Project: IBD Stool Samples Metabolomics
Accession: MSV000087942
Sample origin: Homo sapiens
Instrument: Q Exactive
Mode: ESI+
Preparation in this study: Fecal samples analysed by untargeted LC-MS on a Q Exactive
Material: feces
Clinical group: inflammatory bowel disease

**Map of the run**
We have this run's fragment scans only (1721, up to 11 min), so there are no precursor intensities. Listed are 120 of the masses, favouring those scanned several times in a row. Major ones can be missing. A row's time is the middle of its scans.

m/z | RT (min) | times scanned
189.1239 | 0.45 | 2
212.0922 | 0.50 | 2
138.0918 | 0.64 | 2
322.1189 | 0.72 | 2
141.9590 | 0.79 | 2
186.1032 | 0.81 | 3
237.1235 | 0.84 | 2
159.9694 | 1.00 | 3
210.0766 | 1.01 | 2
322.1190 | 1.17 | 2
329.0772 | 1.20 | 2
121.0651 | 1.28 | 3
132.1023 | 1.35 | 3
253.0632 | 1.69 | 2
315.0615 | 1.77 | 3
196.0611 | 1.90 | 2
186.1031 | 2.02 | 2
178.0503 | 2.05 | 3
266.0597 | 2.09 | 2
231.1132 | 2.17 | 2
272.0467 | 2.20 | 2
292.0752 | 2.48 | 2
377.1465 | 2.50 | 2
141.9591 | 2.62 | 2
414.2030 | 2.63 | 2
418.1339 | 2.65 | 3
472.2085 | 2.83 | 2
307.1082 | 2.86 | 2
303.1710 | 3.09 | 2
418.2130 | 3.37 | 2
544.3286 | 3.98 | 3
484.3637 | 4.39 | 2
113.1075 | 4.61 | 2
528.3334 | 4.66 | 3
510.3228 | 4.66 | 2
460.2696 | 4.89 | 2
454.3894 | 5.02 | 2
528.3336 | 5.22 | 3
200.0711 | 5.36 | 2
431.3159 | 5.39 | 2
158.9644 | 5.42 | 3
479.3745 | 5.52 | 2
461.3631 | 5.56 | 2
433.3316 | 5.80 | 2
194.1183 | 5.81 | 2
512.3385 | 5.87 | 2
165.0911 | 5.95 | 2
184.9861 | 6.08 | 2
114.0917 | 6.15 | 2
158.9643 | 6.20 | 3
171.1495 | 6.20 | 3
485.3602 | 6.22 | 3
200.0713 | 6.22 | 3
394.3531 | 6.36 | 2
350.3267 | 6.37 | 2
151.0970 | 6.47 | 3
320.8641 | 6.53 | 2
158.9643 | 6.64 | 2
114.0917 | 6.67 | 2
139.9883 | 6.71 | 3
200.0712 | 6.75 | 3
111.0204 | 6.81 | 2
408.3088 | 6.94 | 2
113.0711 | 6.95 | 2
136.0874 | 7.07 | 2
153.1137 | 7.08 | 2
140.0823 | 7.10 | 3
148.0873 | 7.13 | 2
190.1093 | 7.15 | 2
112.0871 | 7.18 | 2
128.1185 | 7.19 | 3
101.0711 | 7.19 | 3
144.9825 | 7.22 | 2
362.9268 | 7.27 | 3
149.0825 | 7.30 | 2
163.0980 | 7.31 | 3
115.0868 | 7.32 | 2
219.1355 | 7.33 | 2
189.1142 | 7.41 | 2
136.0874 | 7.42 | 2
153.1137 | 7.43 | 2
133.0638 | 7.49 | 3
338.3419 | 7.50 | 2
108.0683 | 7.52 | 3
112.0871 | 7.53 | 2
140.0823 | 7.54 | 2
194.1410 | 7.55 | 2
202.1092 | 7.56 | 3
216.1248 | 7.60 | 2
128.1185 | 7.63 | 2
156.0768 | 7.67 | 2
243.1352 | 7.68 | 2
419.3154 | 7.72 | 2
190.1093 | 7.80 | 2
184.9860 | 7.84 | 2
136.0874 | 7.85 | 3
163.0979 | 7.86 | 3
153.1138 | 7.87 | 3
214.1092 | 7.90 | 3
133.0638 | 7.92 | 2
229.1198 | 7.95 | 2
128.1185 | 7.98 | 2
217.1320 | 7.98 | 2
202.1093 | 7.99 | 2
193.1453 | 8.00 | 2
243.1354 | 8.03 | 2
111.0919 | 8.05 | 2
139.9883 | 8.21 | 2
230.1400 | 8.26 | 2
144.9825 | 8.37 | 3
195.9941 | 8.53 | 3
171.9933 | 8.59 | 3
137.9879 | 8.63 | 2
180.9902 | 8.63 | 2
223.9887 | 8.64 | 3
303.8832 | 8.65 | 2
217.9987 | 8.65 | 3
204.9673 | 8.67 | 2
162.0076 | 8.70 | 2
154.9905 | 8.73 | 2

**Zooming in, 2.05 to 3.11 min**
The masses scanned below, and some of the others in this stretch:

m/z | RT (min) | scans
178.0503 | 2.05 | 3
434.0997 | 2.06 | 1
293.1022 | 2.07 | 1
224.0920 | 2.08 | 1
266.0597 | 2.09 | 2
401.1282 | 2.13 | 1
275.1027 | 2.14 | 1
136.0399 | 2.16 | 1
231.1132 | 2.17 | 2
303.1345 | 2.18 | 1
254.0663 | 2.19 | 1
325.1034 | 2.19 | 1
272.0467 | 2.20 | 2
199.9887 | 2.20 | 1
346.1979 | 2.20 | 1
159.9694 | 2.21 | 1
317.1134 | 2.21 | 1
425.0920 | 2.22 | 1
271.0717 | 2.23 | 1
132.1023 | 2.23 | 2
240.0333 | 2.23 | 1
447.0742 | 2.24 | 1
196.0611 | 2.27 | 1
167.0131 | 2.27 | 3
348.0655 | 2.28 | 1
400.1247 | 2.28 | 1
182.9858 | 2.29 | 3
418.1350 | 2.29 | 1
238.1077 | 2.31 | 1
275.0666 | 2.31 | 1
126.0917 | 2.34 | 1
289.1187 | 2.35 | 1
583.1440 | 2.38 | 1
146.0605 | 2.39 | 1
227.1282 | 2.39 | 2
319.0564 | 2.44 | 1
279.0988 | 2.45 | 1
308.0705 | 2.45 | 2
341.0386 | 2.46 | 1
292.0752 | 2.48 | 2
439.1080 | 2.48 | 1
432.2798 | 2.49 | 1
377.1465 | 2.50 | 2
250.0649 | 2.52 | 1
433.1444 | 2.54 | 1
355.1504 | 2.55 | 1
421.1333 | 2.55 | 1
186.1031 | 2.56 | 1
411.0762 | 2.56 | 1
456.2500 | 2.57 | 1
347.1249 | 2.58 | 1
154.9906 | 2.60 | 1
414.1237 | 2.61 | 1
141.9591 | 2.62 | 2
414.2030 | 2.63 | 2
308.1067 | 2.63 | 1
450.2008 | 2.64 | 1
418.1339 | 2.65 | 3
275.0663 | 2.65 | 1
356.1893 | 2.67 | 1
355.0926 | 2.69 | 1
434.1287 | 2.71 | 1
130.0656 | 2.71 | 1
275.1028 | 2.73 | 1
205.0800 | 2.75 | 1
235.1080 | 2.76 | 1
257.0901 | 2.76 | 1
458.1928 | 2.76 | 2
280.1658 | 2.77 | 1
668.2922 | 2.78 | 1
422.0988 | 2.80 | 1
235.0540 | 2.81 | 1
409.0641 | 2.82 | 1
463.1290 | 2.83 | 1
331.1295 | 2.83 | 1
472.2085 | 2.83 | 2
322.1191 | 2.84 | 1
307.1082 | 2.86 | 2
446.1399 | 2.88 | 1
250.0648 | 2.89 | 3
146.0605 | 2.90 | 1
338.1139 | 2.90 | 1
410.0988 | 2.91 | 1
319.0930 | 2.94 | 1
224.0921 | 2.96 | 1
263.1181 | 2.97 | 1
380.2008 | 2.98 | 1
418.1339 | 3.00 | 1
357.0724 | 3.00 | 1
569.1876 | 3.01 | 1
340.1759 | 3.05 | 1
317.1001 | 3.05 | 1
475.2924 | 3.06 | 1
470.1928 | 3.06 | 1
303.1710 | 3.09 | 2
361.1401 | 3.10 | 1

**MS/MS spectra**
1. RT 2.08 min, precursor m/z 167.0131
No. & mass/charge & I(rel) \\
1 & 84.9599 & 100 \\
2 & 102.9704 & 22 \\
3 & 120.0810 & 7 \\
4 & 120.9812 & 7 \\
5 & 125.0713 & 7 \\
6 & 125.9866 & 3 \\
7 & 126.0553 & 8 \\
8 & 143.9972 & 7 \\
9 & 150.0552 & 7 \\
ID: Probably not a sample metabolite as such: calcium adduct ion, CaC5H7N2O2+. Confidence 0.65.

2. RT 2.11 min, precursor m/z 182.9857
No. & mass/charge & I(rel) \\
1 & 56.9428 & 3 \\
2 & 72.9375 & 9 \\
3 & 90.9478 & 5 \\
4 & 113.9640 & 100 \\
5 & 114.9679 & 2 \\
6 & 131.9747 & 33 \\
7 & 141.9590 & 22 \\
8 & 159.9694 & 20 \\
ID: Likely inorganic or metal-containing ion. Confidence 0.80.

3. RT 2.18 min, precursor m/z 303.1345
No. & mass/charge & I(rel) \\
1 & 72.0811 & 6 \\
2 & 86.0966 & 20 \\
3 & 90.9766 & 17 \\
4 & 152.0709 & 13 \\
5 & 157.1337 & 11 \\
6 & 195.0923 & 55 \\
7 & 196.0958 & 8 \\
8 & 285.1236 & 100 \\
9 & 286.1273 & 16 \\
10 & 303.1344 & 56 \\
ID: Tentatively Aspergillspin B, OCC(O)C(O)CC(O)c1nccc2c1[nH]c1ccccc12 (C16H18N2O4, [M+H]+). Confidence 0.62.
Peaks:
  303.1344 = precursor
  285.1236 = C16H17N2O3+ loss of H2O
  195.0923 = C13H11N2+ loss of C3H8O4
  152.0709 = C8H10NO2+ loss of C8H9NO2
  86.0966 = C5H12N+
  72.0811 = C4H10N+
Possible structures for C16H18N2O4 [M+H]+ (probability):
  Aspergillspin B, OCC(O)C(O)CC(O)c1nccc2c1[nH]c1ccccc12 62%
  not listed 38%

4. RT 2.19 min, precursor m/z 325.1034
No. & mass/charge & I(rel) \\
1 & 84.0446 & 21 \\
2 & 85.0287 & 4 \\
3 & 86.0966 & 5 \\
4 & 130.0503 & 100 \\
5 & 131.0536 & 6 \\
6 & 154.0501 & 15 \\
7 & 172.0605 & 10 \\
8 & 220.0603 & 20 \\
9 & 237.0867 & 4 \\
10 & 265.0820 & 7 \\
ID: Likely formula C14H16N2O7 ([M+H]+, ion C14H17N2O7+). Confidence 0.98. Class: Carboxylic acids and derivatives.
Peaks:
  265.0820 = C12H13N2O5+ loss of C2H4O2
  220.0603 = C11H10NO4+ loss of C3H7NO3
  172.0605 = C7H10NO4+ loss of C7H7NO3
  154.0501 = C7H8NO3+ loss of C7H9NO4
  130.0503 = C5H8NO3+ loss of C9H9NO4
  86.0966 = C5H12N+
  84.0446 = C4H6NO+
Possible structures for C14H16N2O7 [M+H]+ (probability):
  CC(=O)NC(CCC(=O)Nc1ccc(O)c(C(=O)O)c1)C(=O)O (in silico) 15%
  CC(=O)NC(CCC(=O)Nc1cc(O)cc(C(=O)O)c1)C(=O)O (in silico) 3%
  not listed 82%

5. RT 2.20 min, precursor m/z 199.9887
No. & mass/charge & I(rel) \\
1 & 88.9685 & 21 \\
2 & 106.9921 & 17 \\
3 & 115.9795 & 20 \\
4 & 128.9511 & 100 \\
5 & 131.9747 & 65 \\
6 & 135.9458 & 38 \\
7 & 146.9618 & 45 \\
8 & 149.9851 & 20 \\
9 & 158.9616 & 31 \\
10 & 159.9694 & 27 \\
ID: Likely inorganic or metal-containing ion. Confidence 0.80.

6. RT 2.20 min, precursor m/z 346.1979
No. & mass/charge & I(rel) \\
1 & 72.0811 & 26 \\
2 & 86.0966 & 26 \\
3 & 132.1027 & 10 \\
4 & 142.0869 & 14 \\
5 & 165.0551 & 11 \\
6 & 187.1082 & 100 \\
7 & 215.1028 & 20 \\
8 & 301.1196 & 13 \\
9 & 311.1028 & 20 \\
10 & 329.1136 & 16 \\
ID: Tentatively Asp-Val-Leu, CC(C)CC(NC(=O)C(NC(=O)C(N)CC(=O)O)C(C)C)C(=O)O or a related isomer (C15H27N3O6, [M+H]+). Confidence 0.50. Class: Polypeptides.
Peaks:
  215.1028 = C9H15N2O4+ loss of C6H13NO2
  187.1082 = C8H15N2O3+ loss of C7H13NO3
  165.0551 = C9H9O3+
  142.0869 = C7H12NO2+
  132.1027 = C6H14NO2+
  86.0966 = C5H12N+
  72.0811 = C4H10N+
Possible structures for C15H27N3O6 [M+H]+ (probability):
  Asp-Val-Leu, CC(C)CC(NC(=O)C(NC(=O)C(N)CC(=O)O)C(C)C)C(=O)O 29%
  Asp-Val-Ile, CCC(C)C(NC(=O)C(NC(=O)C(N)CC(=O)O)C(C)C)C(=O)O 12%
  not listed 59%

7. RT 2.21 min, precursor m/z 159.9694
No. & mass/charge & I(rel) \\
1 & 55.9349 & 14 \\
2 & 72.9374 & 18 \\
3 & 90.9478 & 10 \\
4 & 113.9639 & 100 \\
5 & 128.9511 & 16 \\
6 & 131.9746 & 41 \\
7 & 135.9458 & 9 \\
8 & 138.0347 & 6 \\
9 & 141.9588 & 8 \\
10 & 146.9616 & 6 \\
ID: Likely inorganic or metal-containing ion. Confidence 0.80.

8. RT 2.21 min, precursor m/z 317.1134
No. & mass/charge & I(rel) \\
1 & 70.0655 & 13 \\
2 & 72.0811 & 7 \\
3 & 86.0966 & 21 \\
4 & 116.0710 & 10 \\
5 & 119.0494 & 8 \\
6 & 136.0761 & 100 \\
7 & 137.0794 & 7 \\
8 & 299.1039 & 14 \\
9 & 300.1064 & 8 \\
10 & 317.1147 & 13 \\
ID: Likely formula C16H16N2O5 ([M+H]+, ion C16H17N2O5+). Confidence 0.87. Class: Carboxylic acids and derivatives.
Peaks:
  317.1147 = precursor
  299.1039 = C16H15N2O4+ loss of H2O
  136.0761 = C8H10NO+ loss of C8H7NO4
  119.0494 = C8H7O+ loss of C8H10N2O4
  116.0710 = C5H10NO2+
  72.0811 = C4H10N+
  70.0655 = C4H8N+
Possible structures for C16H16N2O5 [M+H]+ (probability):
  NC(Cc1ccc(O)cc1)C(=O)Nc1ccc(O)c(C(=O)O)c1 (in silico) 20%
  not listed 80%

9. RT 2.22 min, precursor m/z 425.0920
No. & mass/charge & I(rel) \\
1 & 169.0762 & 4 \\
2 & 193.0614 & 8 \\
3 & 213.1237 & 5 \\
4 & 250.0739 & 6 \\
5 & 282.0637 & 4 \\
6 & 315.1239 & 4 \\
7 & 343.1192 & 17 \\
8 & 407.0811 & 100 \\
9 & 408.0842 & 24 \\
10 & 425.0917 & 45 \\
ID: Likely formula C20H16N4O5S ([M+H]+, ion C20H17N4O5S+). Confidence 0.89.
Peaks:
  425.0917 = precursor
  407.0811 = C20H15N4O4S+ loss of H2O
  343.1192 = C20H15N4O2+ loss of H2O3S
  315.1239 = C19H15N4O+ loss of CH2O4S
  193.0614 = C9H9N2O3+

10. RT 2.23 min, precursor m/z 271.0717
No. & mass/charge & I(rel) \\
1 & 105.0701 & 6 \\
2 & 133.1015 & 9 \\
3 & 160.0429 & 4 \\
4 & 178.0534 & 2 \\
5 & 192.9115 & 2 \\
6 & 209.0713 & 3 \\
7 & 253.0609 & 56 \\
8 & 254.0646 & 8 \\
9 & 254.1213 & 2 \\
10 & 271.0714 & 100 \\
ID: Likely formula C14H10N2O4 ([M+H]+, ion C14H11N2O4+). Confidence 0.90.
Peaks:
  271.0714 = precursor
  253.0609 = C14H9N2O3+ loss of H2O
  209.0713 = C13H9N2O+ loss of CH2O3

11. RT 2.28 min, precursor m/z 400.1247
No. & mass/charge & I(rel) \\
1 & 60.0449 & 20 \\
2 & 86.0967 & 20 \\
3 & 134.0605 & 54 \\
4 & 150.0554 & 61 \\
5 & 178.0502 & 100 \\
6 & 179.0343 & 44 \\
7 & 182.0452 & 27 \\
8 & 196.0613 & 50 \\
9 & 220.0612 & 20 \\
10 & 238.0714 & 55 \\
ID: The ion is C17H22NO10+. Confidence 1.00.
Peaks:
  238.0714 = C11H12NO5+ loss of C6H10O5
  220.0612 = C11H10NO4+ loss of C6H12O6
  196.0613 = C9H10NO4+
  182.0452 = C8H8NO4+
  179.0343 = C9H7O4+
  178.0502 = C9H8NO3+
  150.0554 = C8H8NO2+
  134.0605 = C8H8NO+
  86.0967 = C5H12N+
  60.0449 = C2H6NO+

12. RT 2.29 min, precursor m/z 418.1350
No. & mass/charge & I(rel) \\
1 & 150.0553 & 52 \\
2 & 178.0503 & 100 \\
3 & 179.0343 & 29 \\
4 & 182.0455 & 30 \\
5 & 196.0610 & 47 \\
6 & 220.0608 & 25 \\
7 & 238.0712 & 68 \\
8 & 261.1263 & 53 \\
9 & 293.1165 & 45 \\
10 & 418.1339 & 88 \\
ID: Likely formula C17H23NO11 ([M+H]+, ion C17H24NO11+). Confidence 0.91.
Peaks:
  418.1339 = precursor
  238.0712 = C11H12NO5+ loss of C6H12O6
  220.0608 = C11H10NO4+ loss of C6H14O7
  196.0610 = C9H10NO4+
  182.0455 = C8H8NO4+
  179.0343 = C9H7O4+
  178.0503 = C9H8NO3+
  150.0553 = C8H8NO2+
Possible structures for C17H23NO11 [M+H]+ (probability):
  CC(=O)NC1C(O)C=C(C(=O)O)OC1C(OC(C)=O)C(COC(C)=O)OC(C)=O 11%
  not listed 89%

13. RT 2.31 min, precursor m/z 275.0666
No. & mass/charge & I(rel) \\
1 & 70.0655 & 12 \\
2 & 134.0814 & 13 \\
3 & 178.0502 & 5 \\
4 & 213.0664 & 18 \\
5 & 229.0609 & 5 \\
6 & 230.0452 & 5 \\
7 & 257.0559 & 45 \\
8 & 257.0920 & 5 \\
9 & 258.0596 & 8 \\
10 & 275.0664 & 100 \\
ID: The ion is C13H11N2O5+. Confidence 0.99.
Peaks:
  275.0664 = precursor
  257.0559 = C13H9N2O4+ loss of H2O
  230.0452 = C12H8NO4+ loss of CH3NO
  229.0609 = C12H9N2O3+ loss of CH2O2
  213.0664 = C12H9N2O2+ loss of CH2O3
  178.0502 = C9H8NO3+ loss of C4H3NO2

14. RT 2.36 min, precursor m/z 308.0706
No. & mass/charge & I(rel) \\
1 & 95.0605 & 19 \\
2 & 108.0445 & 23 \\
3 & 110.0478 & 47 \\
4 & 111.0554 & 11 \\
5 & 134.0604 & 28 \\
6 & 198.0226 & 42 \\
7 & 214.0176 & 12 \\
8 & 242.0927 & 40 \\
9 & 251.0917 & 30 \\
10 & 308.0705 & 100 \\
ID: Likely formula C13H13N3O4S ([M+H]+, ion C13H14N3O4S+). Confidence 0.97. Class: Benzene and substituted derivatives.
Peaks:
  308.0705 = precursor
  242.0927 = C13H12N3O2+ loss of H2O2S
  214.0176 = C8H8NO4S+ loss of C5H6N2
  198.0226 = C8H8NO3S+ loss of C5H6N2O
  134.0604 = C8H8NO+ loss of C5H6N2O3S
  111.0554 = C5H7N2O+ loss of C8H7NO3S
  110.0478 = C5H6N2O+•
  108.0445 = C6H6NO+
  95.0605 = C5H7N2+
Possible structures for C13H13N3O4S [M+H]+ (probability):
  N-[4-[(3-hydroxy-2-pyridinyl)sulfamoyl]phenyl]acetamide, CC(=O)Nc1ccc(S(=O)(=O)Nc2ncccc2O)cc1 30%
  N-[4-[(5-hydroxy-2-pyridinyl)sulfamoyl]phenyl]acetamide, CC(=O)Nc1ccc(S(=O)(=O)Nc2ccc(O)cn2)cc1 16%
  CC(=O)Nc1ccc(S(=O)(=O)N=c2ccccn2O)cc1 11%
  N-[4-[hydroxy(pyridin-2-yl)sulfamoyl]phenyl]acetamide, CC(=O)Nc1ccc(S(=O)(=O)N(O)c2ccccn2)cc1 4%
  not listed 39%

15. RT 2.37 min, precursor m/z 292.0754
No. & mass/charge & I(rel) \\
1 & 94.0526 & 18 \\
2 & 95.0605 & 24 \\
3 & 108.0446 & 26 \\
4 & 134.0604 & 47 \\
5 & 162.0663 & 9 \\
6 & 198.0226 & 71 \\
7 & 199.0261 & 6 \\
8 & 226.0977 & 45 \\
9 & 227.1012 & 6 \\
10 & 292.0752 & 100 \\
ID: The ion is C13H14N3O3S+. Confidence 1.00. Class: Benzene and substituted derivatives.
Peaks:
  292.0752 = precursor
  226.0977 = C13H12N3O+ loss of H2O2S
  198.0226 = C8H8NO3S+ loss of C5H6N2
  162.0663 = C8H8N3O+ loss of C5H6O2S
  134.0604 = C8H8NO+ loss of C5H6N2O2S
  108.0446 = C6H6NO+ loss of C7H8N2O2S
  95.0605 = C5H7N2+ loss of C8H7NO3S
  94.0526 = C5H6N2+•

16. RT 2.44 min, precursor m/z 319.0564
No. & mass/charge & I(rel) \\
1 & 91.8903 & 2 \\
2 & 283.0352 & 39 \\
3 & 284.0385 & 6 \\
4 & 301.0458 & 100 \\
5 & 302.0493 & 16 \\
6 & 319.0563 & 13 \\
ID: Likely formula C14H10N2O7 ([M+H]+, ion C14H11N2O7+). Confidence 0.97.
Peaks:
  319.0563 = precursor
  301.0458 = C14H9N2O6+ loss of H2O
Possible structures for C14H10N2O7 [M+H]+ (probability):
  O=C(O)c1cc(N=Nc2cc(C(=O)O)c(O)cc2O)ccc1O (in silico) 6%
  O=C(O)c1cc(N=Nc2ccc(O)c(C(=O)O)c2O)ccc1O (in silico) 3%
  Nc1c(O)cc(N=C2C(=O)C=CC=C2C(=O)O)c(O)c1C(=O)O 3%
  not listed 88%

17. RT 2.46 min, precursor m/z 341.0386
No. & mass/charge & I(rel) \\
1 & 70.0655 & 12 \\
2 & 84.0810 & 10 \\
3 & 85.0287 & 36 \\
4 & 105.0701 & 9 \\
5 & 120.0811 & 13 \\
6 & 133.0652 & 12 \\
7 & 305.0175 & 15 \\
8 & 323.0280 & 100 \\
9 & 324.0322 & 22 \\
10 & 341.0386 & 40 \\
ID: Elutes with scan 16, and together they fit one molecule, C14H10N2O7, as [M+H]+ there and [M+Na]+ here. That would make the ion C14H10N2NaO7+.
Peaks:
  341.0386 = precursor
  323.0280 = C14H8N2NaO6+ loss of H2O
  85.0287 = C4H5O2+

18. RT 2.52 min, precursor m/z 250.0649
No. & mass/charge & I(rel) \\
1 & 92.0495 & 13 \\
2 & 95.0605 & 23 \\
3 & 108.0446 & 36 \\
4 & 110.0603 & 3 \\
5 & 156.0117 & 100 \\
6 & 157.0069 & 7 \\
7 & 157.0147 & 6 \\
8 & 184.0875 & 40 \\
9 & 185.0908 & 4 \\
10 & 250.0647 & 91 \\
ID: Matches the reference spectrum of Sulfapyridine. Formula C11H11N3O2S, ion [M+H]+, structure Nc1ccc(S(=O)(=O)Nc2ccccn2)cc1. Belongs to Benzenoids > Benzene and substituted derivatives.
Peaks:
  250.0647 = precursor
  184.0875 = C11H10N3+ loss of H2O2S
  157.0069 = C5H5N2O2S+ loss of C6H7N
  156.0117 = C6H6NO2S+ loss of C5H6N2
  108.0446 = C6H6NO+ loss of C5H6N2OS
  95.0605 = C5H7N2+ loss of C6H5NO2S
  92.0495 = C6H6N+ loss of C5H6N2O2S

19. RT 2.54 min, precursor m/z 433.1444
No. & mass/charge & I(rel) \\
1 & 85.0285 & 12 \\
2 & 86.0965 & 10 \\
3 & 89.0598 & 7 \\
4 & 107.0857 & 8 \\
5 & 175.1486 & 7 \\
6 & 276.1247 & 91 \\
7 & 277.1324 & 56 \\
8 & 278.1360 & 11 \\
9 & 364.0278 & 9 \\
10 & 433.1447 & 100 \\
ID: By mass alone: 107.0857 C8H11+, 89.0598 C4H9O2+, 86.0965 C5H12N+, 85.0285 C4H5O2+.

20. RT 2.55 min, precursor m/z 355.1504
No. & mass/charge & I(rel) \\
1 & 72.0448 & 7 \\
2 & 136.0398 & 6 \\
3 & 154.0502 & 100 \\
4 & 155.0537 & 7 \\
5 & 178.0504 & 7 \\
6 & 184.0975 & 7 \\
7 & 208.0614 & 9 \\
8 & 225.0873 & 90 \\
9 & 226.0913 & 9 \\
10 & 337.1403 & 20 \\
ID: Likely formula C16H22N2O7 ([M+H]+, ion C16H23N2O7+). Confidence 0.98.
Peaks:
  337.1403 = C16H21N2O6+ loss of H2O
  225.0873 = C10H13N2O4+ loss of C6H10O3
  208.0614 = C10H10NO4+ loss of C6H13NO3
  184.0975 = C9H14NO3+ loss of C7H9NO4
  178.0504 = C9H8NO3+ loss of C7H15NO4
  154.0502 = C7H8NO3+
  136.0398 = C7H6NO2+
  72.0448 = C3H6NO+

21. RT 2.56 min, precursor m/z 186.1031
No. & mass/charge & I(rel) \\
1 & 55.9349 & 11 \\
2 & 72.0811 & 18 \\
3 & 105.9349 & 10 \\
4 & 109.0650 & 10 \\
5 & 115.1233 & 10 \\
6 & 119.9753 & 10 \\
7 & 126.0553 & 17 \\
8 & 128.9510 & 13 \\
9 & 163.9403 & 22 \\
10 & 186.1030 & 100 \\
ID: By mass alone: 109.0650 C7H9O+, 72.0811 C4H10N+.

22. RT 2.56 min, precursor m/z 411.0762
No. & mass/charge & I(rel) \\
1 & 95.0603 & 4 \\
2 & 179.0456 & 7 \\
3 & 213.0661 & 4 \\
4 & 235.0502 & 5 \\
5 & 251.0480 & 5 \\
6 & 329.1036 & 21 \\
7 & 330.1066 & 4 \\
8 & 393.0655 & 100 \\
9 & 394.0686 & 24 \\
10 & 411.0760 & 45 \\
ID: Likely formula C19H14N4O5S ([M+H]+, ion C19H15N4O5S+). Confidence 0.95.
Peaks:
  411.0760 = precursor
  393.0655 = C19H13N4O4S+ loss of H2O
  329.1036 = C19H13N4O2+ loss of H2O3S
  179.0456 = C8H7N2O3+

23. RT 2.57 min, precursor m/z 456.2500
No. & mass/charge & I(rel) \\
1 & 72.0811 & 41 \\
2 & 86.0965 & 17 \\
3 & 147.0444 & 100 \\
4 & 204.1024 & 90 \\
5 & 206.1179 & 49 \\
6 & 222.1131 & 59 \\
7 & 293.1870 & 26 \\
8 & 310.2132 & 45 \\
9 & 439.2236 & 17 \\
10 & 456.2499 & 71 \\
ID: Likely formula C25H33N3O5 ([M+H]+, ion C25H34N3O5+). Confidence 0.92. Class: Cinnamic acids and derivatives.
Peaks:
  456.2499 = precursor
  439.2236 = C25H31N2O5+ loss of NH3
  310.2132 = C16H28N3O3+ loss of C9H6O2
  293.1870 = C16H25N2O3+ loss of C9H9NO2
  222.1131 = C12H16NO3+
  206.1179 = C12H16NO2+
  204.1024 = C12H14NO2+
  147.0444 = C9H7O2+
  86.0965 = C5H12N+
  72.0811 = C4H10N+
Possible structures for C25H33N3O5 [M+H]+ (probability):
  NCCCNCCCCN(C(=O)C=Cc1ccc(O)cc1)C(=O)CCc1ccc(O)c(O)c1 11%
  O=C(C=Cc1ccc(O)cc1)NCCCNCCCCNC(=O)CCc1ccc(O)c(O)c1 (in silico) 6%
  not listed 83%

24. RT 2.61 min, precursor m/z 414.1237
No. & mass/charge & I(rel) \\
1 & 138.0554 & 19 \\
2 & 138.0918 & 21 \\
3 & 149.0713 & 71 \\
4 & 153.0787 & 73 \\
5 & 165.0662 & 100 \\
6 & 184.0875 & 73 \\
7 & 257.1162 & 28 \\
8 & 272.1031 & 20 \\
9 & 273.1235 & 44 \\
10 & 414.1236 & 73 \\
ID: By mass alone: 138.0918 C8H12NO+, 138.0554 C7H8NO2+.

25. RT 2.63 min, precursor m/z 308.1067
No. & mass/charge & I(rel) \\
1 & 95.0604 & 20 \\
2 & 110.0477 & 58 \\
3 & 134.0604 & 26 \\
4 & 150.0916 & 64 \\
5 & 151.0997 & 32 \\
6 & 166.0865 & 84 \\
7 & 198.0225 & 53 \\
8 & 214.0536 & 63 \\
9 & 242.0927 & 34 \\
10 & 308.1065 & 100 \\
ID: Ion formula probably C14H18N3O3S+. Confidence 0.70.
Peaks:
  308.1065 = precursor
  242.0927 = C13H12N3O2+
  214.0536 = C9H12NO3S+ loss of C5H6N2
  198.0225 = C8H8NO3S+ loss of C6H10N2
  166.0865 = C9H12NO2+ loss of C5H6N2OS
  151.0997 = C9H13NO+•
  150.0916 = C9H12NO+ loss of C5H6N2O2S
  134.0604 = C8H8NO+ loss of C6H10N2O2S
  110.0477 = C5H6N2O+•
  95.0604 = C5H7N2+

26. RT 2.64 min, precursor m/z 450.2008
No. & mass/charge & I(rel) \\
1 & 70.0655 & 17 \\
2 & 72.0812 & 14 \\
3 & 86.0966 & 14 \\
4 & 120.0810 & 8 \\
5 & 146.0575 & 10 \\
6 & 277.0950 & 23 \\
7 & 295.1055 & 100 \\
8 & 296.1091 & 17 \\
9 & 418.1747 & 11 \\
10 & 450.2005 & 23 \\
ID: Ion formula probably C23H29N3NaO5+. Another ion of the same compound would help confirm this. Confidence 0.83.
Peaks:
  450.2005 = precursor
  418.1747 = C22H25N3NaO4+ loss of CH4O
  295.1055 = C15H16N2NaO3+ loss of C8H13NO2
  277.0950 = C15H14N2NaO2+ loss of C8H15NO3
  146.0575 = C7H9NNaO+
  120.0810 = C8H10N+
  86.0966 = C5H12N+
  72.0812 = C4H10N+
  70.0655 = C4H8N+

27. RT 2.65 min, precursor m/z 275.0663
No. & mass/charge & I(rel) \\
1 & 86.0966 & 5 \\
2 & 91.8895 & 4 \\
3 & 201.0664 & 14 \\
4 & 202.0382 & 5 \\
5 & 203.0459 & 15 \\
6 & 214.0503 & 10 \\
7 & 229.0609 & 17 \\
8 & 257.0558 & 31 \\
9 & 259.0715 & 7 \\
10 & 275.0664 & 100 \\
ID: The ion is C13H11N2O5+. Confidence 0.98.
Peaks:
  275.0664 = precursor
  257.0558 = C13H9N2O4+ loss of H2O
  229.0609 = C12H9N2O3+ loss of CH2O2
  214.0503 = C12H8NO3+ loss of CH3NO2
  203.0459 = C10H7N2O3+ loss of C3H4O2
  202.0382 = C10H6N2O3+•
  201.0664 = C11H9N2O2+ loss of C2H2O3

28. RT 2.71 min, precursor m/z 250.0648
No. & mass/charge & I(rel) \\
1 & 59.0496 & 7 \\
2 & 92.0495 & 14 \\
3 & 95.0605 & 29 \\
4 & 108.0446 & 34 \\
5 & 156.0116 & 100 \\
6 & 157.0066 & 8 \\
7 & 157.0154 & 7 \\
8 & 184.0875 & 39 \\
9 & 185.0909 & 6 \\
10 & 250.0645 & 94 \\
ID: [M+H]+ of Sulfapyridine (C11H11N3O2S); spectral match. c1(S(=O)(=O)Nc2ccccn2)ccc(N)cc1. Compound class: Benzene and substituted derivatives.
Peaks:
  250.0645 = precursor
  184.0875 = C11H10N3+ loss of H2O2S
  157.0066 = C5H5N2O2S+ loss of C6H7N
  156.0116 = C6H6NO2S+ loss of C5H6N2
  108.0446 = C6H6NO+ loss of C5H6N2OS
  95.0605 = C5H7N2+ loss of C6H5NO2S
  92.0495 = C6H6N+ loss of C5H6N2O2S

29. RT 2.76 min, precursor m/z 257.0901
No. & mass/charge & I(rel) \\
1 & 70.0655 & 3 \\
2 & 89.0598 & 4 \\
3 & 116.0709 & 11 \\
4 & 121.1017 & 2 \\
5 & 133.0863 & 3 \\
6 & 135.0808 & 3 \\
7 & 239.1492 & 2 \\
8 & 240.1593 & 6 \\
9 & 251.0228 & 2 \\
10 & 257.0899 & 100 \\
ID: The ion is C12H14N2NaO3+. Another ion of the same compound would help confirm this. Confidence 0.96.
Peaks:
  257.0899 = precursor
  135.0808 = C9H11O+ loss of C3H3N2NaO2
  121.1017 = C9H13+ loss of C3HN2NaO3
  116.0709 = C5H10NO2+ loss of C7H4NNaO
  70.0655 = C4H8N+ loss of C8H6NNaO3

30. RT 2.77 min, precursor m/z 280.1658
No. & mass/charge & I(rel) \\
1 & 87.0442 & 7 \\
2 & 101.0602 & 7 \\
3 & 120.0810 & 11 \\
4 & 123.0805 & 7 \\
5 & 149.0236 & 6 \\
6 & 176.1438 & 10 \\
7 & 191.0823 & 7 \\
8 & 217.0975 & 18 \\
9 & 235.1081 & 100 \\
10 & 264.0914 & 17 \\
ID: The ion is C14H22N3O3+. Confidence 0.96.
Peaks:
  235.1081 = C12H15N2O3+ loss of C2H7N
  217.0975 = C12H13N2O2+
  191.0823 = C10H11N2O2+ loss of C4H11NO
  176.1438 = C12H18N+ loss of C2H4N2O3
  149.0236 = C8H5O3+ loss of C6H17N3
  123.0805 = C8H11O+ loss of C6H11N3O2
  120.0810 = C8H10N+ loss of C6H12N2O3
  101.0602 = C5H9O2+ loss of C9H13N3O
  87.0442 = C4H7O2+ loss of C10H15N3O

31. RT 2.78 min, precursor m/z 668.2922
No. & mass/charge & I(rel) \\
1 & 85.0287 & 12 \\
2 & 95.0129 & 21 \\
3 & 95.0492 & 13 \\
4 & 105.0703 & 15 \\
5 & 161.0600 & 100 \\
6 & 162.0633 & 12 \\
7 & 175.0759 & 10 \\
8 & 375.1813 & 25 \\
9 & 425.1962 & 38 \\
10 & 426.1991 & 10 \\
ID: Likely formula C32H42O14 ([M+NH4]+, ion C32H46NO14+). Confidence 0.98.
Peaks:
  425.1962 = C25H29O6+
  375.1813 = C21H27O6+
  175.0759 = C11H11O2+
  161.0600 = C10H9O2+
  105.0703 = C8H9+
  95.0492 = C6H7O+
  95.0129 = C5H3O2+
  85.0287 = C4H5O2+
Possible structures for C32H42O14 [M+NH4]+ (probability):
  CC1(C)OC2CC(=O)OCC23C1CC(=O)C1(C)C3CCC(C)(C(OC2OC(CO)C(O)C(O)C2O)c2ccoc2)C12OC2C(=O)O 47%
  Ichangin 4-glucoside, CC(C)(O)C1CC(=O)C2(C)C(CCC3(C)C(c4ccoc4)OC(=O)C4OC432)C12COC(=O)CC2OC1OC(CO)C(O)C(O)C1O 8%
  CC(C)(OC1OC(CO)C(O)C(O)C1O)C1CC(=O)C2(C)C(CCC3(C)C(c4ccoc4)OC(=O)C4OC432)C12COC(=O)CC2O 3%
  not listed 42%

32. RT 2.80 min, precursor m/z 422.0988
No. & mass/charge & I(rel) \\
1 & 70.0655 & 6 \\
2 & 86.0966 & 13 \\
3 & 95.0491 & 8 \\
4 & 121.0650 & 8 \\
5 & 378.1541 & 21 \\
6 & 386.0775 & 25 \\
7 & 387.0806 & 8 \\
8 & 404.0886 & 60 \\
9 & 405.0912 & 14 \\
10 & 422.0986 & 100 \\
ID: Losses from the precursor: H2O to 404.0886, 2 H2O to 386.0775. By mass alone: 121.0650 C8H9O+, 95.0491 C6H7O+, 86.0966 C5H12N+, 70.0655 C4H8N+.

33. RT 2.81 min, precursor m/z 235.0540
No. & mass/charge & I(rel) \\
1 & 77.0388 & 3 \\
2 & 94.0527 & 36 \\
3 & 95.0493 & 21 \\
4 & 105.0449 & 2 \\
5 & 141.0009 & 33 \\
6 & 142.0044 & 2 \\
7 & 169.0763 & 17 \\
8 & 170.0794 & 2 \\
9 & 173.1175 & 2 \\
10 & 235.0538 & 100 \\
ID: The ion is C11H11N2O2S+. Confidence 1.00. Class: Benzene and substituted derivatives.
Peaks:
  235.0538 = precursor
  169.0763 = C11H9N2+ loss of H2O2S
  141.0009 = C6H5O2S+ loss of C5H6N2
  105.0449 = C6H5N2+ loss of C5H6O2S
  95.0493 = C6H7O+ loss of C5H4N2OS
  94.0527 = C5H6N2+•
  77.0388 = C6H5+ loss of C5H6N2O2S

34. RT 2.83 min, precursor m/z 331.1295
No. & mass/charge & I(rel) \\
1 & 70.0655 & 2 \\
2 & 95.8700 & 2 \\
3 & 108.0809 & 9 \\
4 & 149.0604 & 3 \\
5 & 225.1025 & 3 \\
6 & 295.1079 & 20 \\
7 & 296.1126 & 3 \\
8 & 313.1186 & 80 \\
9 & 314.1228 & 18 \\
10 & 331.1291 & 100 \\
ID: Likely formula C17H18N2O5 ([M+H]+, ion C17H19N2O5+). Confidence 0.94.
Peaks:
  331.1291 = precursor
  313.1186 = C17H17N2O4+ loss of H2O
  295.1079 = C17H15N2O3+ loss of 2 H2O
  108.0809 = C7H10N+

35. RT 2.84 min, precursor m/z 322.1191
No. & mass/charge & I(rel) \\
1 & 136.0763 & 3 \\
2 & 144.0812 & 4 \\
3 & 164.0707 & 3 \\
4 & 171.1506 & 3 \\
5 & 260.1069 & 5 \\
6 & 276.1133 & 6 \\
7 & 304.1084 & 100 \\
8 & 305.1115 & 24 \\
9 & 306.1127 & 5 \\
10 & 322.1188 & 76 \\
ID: Likely formula C18H15N3O3 ([M+H]+, ion C18H16N3O3+). Confidence 0.88.
Peaks:
  322.1188 = precursor
  304.1084 = C18H14N3O2+ loss of H2O
  276.1133 = C17H14N3O+ loss of CH2O2

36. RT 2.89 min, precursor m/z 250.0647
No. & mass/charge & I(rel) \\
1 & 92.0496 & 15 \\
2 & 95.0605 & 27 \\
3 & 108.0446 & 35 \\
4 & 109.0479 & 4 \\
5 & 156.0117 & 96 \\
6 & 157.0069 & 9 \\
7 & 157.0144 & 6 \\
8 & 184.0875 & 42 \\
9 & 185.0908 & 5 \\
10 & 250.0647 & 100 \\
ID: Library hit: Sulfapyridine; C11H11N3O2S; [M+H]+; c1cccnc1NS(=O)(=O)c1ccc(N)cc1. (Benzene and substituted derivatives).
Peaks:
  250.0647 = precursor
  184.0875 = C11H10N3+ loss of H2O2S
  157.0069 = C5H5N2O2S+ loss of C6H7N
  156.0117 = C6H6NO2S+ loss of C5H6N2
  108.0446 = C6H6NO+ loss of C5H6N2OS
  95.0605 = C5H7N2+ loss of C6H5NO2S
  92.0496 = C6H6N+ loss of C5H6N2O2S

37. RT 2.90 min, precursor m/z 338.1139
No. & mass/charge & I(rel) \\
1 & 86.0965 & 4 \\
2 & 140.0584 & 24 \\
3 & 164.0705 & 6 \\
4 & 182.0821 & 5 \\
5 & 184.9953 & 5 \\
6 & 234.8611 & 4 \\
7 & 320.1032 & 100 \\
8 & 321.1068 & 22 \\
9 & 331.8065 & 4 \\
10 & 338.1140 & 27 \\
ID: Likely formula C18H15N3O4 ([M+H]+, ion C18H16N3O4+). Confidence 0.75.
Peaks:
  338.1140 = precursor
  320.1032 = C18H14N3O3+ loss of H2O
  164.0705 = C9H10NO2+ loss of C9H6N2O2
  140.0584 = C6H8N2O2+•

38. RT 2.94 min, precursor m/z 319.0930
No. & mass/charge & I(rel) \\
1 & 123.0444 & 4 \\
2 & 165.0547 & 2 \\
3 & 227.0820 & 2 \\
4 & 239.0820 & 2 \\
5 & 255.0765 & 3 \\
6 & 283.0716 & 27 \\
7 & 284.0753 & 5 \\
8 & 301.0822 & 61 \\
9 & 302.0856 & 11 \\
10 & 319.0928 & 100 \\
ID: Likely formula C15H14N2O6 ([M+H]+, ion C15H15N2O6+). Confidence 0.96.
Peaks:
  319.0928 = precursor
  301.0822 = C15H13N2O5+ loss of H2O
  283.0716 = C15H11N2O4+ loss of 2 H2O
  255.0765 = C14H11N2O3+ loss of CH2O2 + H2O
  123.0444 = C7H7O2+ loss of C8H8N2O4

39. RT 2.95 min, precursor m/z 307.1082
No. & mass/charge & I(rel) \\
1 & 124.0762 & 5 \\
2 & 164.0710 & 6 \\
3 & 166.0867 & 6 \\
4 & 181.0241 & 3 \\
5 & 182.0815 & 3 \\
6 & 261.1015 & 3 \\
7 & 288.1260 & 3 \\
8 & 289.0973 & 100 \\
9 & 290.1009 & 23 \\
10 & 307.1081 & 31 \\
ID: Likely formula C18H14N2O3 ([M+H]+, ion C18H15N2O3+). Confidence 0.82.
Peaks:
  307.1081 = precursor
  289.0973 = C18H13N2O2+ loss of H2O
  164.0710 = C9H10NO2+ loss of C9H5NO

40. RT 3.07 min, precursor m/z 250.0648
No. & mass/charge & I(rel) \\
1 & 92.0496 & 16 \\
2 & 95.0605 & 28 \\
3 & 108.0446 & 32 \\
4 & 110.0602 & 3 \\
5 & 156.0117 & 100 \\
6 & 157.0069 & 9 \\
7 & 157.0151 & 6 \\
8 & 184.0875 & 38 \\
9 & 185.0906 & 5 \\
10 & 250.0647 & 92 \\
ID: Neutral formula C11H11N3O2S ([M+H]+); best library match Sulfapyridine, SMILES Nc1ccc(S(=O)(=O)Nc2ccccn2)cc1. Class: Benzene and substituted derivatives.
Peaks:
  250.0647 = precursor
  184.0875 = C11H10N3+ loss of H2O2S
  157.0069 = C5H5N2O2S+ loss of C6H7N
  156.0117 = C6H6NO2S+ loss of C5H6N2
  108.0446 = C6H6NO+ loss of C5H6N2OS
  95.0605 = C5H7N2+ loss of C6H5NO2S
  92.0496 = C6H6N+ loss of C5H6N2O2S

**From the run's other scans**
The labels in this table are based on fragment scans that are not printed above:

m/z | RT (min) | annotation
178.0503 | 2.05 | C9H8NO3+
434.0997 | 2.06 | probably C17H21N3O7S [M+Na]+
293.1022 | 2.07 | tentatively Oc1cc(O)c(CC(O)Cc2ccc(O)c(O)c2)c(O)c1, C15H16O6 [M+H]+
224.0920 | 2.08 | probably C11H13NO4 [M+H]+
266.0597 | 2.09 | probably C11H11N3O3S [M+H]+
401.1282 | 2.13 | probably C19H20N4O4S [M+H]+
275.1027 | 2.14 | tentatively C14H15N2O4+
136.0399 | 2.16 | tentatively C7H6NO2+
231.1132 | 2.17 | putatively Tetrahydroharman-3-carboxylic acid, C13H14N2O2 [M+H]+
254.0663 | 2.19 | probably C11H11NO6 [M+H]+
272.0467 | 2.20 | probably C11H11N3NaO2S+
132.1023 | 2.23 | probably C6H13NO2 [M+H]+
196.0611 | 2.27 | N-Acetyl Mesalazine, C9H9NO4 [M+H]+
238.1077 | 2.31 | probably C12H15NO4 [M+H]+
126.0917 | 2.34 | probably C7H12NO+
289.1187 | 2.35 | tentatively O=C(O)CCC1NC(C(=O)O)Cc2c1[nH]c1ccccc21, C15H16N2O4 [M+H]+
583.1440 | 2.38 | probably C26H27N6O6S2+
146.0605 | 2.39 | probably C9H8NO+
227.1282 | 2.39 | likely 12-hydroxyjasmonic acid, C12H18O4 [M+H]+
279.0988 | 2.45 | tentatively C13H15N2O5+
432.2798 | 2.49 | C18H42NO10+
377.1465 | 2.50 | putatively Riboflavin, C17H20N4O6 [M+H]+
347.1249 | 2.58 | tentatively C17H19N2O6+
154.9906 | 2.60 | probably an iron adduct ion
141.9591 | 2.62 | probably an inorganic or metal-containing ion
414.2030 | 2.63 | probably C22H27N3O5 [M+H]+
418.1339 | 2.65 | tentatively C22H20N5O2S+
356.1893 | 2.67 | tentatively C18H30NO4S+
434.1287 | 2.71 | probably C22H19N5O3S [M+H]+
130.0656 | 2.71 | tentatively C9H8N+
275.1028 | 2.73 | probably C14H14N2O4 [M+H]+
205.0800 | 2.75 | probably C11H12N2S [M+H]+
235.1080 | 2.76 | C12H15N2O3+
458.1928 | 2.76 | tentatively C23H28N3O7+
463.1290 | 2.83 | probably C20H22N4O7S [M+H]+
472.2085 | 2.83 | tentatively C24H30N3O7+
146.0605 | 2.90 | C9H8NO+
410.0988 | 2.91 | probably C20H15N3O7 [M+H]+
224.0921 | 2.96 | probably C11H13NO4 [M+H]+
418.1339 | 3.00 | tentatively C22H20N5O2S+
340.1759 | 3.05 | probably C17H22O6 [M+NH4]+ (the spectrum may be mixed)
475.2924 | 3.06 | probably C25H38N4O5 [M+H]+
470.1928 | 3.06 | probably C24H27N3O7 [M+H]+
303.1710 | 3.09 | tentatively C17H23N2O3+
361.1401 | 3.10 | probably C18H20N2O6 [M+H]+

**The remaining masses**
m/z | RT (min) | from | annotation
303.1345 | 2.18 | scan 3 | tentatively Aspergillspin B, C16H18N2O4 [M+H]+
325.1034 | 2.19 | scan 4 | probably C14H16N2O7 [M+H]+
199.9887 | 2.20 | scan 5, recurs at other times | probably an inorganic or metal-containing ion (perhaps background, or a peak's tail)
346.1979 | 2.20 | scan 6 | tentatively Asp-Val-Leu or an isomer, C15H27N3O6 [M+H]+
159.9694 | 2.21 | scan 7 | probably an inorganic or metal-containing ion
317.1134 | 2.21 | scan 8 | probably C16H16N2O5 [M+H]+
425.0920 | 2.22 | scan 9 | probably C20H16N4O5S [M+H]+
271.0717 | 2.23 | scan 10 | probably C14H10N2O4 [M+H]+
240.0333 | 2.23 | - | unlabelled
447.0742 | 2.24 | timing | probably [M+Na]+ of the molecule that gives 425.0920 (C20H16N4O5S)
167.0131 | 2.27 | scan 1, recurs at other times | probably a calcium adduct ion (perhaps background, or a peak's tail)
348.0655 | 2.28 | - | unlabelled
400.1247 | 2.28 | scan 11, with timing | probably [M+H-H2O]+ of the molecule that gives 418.1350 (C17H23NO11)
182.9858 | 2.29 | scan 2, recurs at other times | probably an inorganic or metal-containing ion (perhaps background, or a peak's tail)
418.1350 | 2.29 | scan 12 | probably C17H23NO11 [M+H]+
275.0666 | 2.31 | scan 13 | C13H11N2O5+
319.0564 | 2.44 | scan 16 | probably C14H10N2O7 [M+H]+
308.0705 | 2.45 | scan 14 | probably C13H13N3O4S [M+H]+
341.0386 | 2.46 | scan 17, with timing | probably [M+Na]+ of the molecule that gives 319.0564 (C14H10N2O7)
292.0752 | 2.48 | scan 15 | C13H14N3O3S+
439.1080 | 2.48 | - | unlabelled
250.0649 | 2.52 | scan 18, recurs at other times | putatively Sulfapyridine, C11H11N3O2S [M+H]+, often an added standard (perhaps background, or a peak's tail)
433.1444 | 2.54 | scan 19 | unlabelled
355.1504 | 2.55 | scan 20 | probably C16H22N2O7 [M+H]+
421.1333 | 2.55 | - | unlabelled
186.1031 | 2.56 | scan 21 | unlabelled
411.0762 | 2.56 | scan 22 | probably C19H14N4O5S [M+H]+
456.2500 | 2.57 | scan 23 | probably C25H33N3O5 [M+H]+
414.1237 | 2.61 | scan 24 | unlabelled
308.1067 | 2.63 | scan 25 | tentatively C14H18N3O3S+
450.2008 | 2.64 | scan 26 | tentatively C23H29N3NaO5+
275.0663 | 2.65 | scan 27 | C13H11N2O5+
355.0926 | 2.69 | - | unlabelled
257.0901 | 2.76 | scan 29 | probably C12H14N2NaO3+
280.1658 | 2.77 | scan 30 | C14H22N3O3+
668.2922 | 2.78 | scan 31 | probably C32H42O14 [M+NH4]+
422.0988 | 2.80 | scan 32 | unlabelled
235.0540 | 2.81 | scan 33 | C11H11N2O2S+
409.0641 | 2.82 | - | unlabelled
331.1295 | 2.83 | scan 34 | probably C17H18N2O5 [M+H]+
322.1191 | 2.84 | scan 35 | probably C18H15N3O3 [M+H]+
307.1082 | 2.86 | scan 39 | probably C18H14N2O3 [M+H]+
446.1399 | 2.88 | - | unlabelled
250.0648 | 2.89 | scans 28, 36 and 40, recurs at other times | putatively Sulfapyridine, C11H11N3O2S [M+H]+, often an added standard (perhaps background, or a peak's tail)
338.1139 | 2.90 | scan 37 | probably C18H15N3O4 [M+H]+
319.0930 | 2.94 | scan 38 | probably C15H14N2O6 [M+H]+
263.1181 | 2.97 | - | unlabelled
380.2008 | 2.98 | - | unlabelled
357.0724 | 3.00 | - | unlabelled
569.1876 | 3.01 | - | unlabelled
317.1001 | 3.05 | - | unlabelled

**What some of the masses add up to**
- At 2.22 min, 2 masses probably come from one molecule, C20H16N4O5S: 425.0920 [M+H]+ and 447.0742 [M+Na]+.
- At 2.29 min, 2 masses probably come from one molecule, C17H23NO11: 418.1350 [M+H]+ and 400.1247 [M+H-H2O]+.
- At 2.44 min, 2 masses probably come from one molecule, C14H10N2O7: 319.0564 [M+H]+ and 341.0386 [M+Na]+.